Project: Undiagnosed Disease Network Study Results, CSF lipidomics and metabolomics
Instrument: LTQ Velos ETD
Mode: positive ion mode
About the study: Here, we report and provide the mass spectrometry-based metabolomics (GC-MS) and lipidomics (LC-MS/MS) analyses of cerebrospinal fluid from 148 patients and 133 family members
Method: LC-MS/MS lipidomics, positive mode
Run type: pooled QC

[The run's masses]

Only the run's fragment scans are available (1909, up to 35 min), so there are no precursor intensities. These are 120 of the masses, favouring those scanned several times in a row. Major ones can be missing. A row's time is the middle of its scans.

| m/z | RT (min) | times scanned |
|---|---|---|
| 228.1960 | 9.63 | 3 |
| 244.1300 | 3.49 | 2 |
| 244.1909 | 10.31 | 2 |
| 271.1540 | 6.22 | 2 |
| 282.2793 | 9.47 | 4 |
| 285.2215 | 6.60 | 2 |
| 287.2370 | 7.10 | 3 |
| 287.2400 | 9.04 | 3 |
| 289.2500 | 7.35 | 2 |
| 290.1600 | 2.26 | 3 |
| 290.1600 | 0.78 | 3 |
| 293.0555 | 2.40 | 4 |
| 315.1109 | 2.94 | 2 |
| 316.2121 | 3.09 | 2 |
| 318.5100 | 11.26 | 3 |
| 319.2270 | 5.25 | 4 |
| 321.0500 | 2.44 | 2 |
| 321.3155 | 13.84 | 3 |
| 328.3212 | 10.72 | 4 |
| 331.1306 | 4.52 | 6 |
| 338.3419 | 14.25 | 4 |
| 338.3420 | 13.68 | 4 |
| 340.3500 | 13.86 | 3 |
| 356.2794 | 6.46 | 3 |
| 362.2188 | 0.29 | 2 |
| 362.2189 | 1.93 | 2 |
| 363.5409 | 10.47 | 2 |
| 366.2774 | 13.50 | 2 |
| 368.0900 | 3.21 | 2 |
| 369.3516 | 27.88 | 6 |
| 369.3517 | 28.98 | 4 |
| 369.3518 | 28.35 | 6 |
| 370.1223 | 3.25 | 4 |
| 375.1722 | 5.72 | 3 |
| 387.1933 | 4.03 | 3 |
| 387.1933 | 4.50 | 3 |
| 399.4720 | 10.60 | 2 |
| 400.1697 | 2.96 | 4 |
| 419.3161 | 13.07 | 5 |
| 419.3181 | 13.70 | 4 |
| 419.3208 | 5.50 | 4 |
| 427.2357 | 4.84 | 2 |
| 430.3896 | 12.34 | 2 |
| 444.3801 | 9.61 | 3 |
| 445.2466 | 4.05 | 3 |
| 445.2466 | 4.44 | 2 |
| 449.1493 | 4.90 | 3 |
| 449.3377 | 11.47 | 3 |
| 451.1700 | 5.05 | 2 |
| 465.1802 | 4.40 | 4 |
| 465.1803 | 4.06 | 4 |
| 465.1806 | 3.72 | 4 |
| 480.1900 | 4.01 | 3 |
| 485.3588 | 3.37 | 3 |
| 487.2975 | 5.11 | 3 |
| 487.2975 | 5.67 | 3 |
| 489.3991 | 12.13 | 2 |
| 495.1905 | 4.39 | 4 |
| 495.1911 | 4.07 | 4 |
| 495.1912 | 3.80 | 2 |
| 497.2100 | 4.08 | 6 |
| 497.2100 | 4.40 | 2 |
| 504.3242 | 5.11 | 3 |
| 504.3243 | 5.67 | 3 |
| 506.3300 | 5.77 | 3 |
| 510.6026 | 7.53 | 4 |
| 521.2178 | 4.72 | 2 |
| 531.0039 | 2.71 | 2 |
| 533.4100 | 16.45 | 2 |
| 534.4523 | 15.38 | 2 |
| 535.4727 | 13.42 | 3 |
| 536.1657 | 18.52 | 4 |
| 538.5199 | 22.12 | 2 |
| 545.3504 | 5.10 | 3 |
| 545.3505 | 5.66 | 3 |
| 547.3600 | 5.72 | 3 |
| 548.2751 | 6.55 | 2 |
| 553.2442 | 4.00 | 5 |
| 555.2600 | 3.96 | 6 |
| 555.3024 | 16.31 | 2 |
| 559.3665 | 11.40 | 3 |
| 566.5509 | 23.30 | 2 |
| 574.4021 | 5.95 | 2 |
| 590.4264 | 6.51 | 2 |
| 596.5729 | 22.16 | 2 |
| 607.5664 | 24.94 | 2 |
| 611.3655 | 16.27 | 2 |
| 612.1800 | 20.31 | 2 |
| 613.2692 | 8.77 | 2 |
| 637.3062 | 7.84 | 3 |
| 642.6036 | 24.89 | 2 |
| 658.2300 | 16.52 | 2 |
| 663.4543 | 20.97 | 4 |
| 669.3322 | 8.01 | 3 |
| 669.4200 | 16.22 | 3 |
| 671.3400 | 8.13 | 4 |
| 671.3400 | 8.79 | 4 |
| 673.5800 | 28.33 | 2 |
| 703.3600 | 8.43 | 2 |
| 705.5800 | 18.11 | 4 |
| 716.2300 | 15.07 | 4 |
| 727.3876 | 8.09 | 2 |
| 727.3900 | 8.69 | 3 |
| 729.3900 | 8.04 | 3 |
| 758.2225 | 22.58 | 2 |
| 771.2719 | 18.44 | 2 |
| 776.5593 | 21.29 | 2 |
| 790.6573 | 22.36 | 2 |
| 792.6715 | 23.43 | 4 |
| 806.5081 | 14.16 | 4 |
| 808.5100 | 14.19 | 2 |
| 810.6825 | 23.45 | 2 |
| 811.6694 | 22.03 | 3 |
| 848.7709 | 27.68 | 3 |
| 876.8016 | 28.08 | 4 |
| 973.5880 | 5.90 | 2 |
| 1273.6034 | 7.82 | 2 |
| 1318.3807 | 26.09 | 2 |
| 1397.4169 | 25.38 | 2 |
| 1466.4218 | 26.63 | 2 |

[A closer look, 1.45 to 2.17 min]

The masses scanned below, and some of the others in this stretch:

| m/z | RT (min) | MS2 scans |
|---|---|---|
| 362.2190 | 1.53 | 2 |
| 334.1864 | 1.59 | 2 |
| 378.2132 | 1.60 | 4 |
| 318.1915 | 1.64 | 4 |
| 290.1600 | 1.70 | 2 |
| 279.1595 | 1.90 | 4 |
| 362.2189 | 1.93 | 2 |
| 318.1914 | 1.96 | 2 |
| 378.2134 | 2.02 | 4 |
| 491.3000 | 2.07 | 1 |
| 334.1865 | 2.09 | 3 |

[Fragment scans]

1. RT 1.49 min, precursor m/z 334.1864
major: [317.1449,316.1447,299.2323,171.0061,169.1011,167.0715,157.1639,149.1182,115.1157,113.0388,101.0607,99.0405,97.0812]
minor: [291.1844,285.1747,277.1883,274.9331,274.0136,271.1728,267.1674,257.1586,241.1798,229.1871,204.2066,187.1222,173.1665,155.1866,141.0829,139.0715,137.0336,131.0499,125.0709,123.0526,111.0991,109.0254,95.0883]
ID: Low-mass fragments fit 125.0709 C6H9N2O+, 113.0388 C9H5+.

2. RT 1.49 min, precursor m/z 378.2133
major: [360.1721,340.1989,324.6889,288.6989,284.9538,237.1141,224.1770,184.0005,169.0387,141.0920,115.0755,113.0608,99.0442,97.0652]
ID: Best ion formula, uncertain: C17H32NO8+. A better scan would help confirm this. Estimated probability 0.53.
Fragment ions: 97.0652: C6H9O+; 99.0442: C5H7O2+; 113.0608: C6H9O2+; 115.0755: C6H11O2+; 141.0920: C8H13O2+; 184.0005: C7H4O6+•

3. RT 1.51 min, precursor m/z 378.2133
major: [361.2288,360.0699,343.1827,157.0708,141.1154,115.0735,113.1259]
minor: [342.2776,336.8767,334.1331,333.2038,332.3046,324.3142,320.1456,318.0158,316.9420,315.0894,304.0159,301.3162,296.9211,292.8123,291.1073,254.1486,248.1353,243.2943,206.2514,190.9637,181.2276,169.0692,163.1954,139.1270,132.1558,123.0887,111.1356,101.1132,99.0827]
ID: Best ion formula, uncertain: C17H32NO8+. A better scan would help confirm this. Some main peaks are unassigned, so the spectrum may be mixed.

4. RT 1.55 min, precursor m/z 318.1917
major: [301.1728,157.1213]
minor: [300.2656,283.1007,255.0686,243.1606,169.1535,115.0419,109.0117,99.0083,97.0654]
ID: The ion is C15H28NO6+. A better scan would help confirm this. Some main peaks are unassigned, so the spectrum may be mixed.

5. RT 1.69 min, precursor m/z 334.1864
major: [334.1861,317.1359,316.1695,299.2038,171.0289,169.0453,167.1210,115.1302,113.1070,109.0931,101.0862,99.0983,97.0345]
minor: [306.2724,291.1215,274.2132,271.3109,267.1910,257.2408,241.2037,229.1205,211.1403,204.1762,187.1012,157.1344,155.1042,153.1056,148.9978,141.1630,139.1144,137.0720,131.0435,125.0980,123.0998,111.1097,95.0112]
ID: Low-mass fragments fit 113.1070 C6H13N2+.

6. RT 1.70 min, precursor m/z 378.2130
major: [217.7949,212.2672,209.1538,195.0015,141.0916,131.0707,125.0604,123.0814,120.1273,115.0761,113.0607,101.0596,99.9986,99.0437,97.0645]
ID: Best ion formula, uncertain: C18H28N5O4+. A better scan would help confirm this. Estimated probability 0.58.
Fragment ions: 97.0645: C6H9O+; 99.0437: C5H7O2+; 101.0596: C5H9O2+; 113.0607: C6H9O2+; 115.0761: C6H11O2+; 123.0814: C8H11O+; 125.0604: C7H9O2+; 131.0707: C6H11O3+; 141.0916: C8H13O2+; 209.1538: C13H21O2+

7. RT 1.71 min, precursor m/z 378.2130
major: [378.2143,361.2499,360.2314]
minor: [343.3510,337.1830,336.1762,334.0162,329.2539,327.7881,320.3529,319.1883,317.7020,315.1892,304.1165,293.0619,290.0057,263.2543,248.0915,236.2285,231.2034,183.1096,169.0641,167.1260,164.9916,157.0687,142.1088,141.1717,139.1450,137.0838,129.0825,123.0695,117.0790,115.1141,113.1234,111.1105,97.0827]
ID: Best ion formula, uncertain: C18H28N5O4+. A better scan would help confirm this. Some main peaks are unassigned, so the spectrum may be mixed.

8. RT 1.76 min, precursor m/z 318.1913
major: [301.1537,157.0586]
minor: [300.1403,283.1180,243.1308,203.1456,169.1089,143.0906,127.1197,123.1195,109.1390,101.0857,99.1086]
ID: The ion is C15H28NO6+. A better scan would help confirm this.

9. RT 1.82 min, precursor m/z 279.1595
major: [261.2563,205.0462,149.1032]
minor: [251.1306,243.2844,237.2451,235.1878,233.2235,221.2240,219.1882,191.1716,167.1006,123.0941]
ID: The ion is C16H23O4+. A better scan would help confirm this. Some main peaks are unassigned, so the spectrum may be mixed.

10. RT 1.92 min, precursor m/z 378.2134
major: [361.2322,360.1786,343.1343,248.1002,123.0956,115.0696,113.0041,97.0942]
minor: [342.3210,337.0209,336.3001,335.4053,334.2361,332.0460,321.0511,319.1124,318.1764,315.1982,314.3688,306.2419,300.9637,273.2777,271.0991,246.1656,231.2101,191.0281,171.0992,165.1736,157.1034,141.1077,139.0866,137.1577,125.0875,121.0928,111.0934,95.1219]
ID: Best ion formula, uncertain: C17H32NO8+. A better scan would help confirm this.

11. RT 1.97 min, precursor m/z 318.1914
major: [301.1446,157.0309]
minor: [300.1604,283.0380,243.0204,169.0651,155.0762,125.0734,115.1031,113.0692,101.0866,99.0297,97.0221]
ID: The ion is C15H28NO6+. A better scan would help confirm this. Some main peaks are unassigned, so the spectrum may be mixed.

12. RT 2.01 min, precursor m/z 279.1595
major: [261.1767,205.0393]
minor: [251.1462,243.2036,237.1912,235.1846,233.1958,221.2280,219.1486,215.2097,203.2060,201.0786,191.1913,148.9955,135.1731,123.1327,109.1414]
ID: Best ion formula, uncertain: C16H23O4+. Some main peaks are unassigned, so the spectrum may be mixed.

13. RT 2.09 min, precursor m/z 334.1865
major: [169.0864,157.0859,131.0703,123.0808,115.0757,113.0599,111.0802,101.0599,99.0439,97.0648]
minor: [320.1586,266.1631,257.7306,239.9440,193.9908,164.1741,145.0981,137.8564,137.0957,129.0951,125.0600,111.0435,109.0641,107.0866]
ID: C15H28NO7+; most likely C15H24O7 as [M+NH4]+. No structure assigned. Estimated probability 0.78.
Fragment ions: 97.0648: C6H9O+; 99.0439: C5H7O2+; 101.0599: C5H9O2+; 107.0866: C8H11+; 109.0641: C7H9O+; 111.0435: C6H7O2+; 111.0802: C7H11O+; 113.0599: C6H9O2+; 115.0757: C6H11O2+; 123.0808: C8H11O+; 125.0600: C7H9O2+; 131.0703: C6H11O3+; 137.0957: C9H13O+; 157.0859: C8H13O3+; 169.0864: C9H13O3+

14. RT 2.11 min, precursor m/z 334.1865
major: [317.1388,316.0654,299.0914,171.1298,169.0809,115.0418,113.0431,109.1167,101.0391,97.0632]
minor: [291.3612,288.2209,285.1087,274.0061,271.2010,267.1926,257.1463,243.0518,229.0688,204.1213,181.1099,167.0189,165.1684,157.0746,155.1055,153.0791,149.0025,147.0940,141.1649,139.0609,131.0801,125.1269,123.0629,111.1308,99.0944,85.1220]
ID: The ion is C15H28NO7+. A better scan would help confirm this. Some main peaks are unassigned, so the spectrum may be mixed.

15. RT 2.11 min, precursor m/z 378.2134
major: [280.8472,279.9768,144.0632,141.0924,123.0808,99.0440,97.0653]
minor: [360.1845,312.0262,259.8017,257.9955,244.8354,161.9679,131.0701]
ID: Best ion formula, uncertain: C17H32NO8+. A better scan would help confirm this.

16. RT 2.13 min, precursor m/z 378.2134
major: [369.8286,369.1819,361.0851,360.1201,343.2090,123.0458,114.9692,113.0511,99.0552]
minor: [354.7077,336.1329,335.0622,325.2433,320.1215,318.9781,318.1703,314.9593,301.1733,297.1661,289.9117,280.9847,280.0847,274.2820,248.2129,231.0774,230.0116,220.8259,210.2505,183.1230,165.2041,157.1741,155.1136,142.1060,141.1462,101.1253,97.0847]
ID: Best ion formula, uncertain: C17H32NO8+. A better scan would help confirm this. Some main peaks are unassigned, so the spectrum may be mixed.

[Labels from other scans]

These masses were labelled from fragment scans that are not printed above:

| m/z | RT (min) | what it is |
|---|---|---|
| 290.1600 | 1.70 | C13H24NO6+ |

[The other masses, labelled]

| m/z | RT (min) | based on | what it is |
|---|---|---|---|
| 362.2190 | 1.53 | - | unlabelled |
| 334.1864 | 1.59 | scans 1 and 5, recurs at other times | unlabelled (perhaps background, or a peak's tail) |
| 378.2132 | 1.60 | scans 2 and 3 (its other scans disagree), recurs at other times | tentatively C17H32NO8+ (perhaps background, or a peak's tail) |
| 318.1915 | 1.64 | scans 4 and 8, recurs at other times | probably C15H28NO6+ (the spectrum may be mixed) (perhaps background, or a peak's tail) |
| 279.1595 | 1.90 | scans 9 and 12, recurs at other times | probably C16H23O4+ (the spectrum may be mixed) (perhaps background, or a peak's tail) |
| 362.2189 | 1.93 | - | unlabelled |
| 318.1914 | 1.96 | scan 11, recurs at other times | probably C15H28NO6+ (the spectrum may be mixed) (perhaps background, or a peak's tail) |
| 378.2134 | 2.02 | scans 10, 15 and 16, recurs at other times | tentatively C17H32NO8+ (perhaps background, or a peak's tail) |
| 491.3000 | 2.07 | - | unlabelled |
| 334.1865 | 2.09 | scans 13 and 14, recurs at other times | probably C15H24O7 [M+NH4]+ (perhaps background, or a peak's tail) |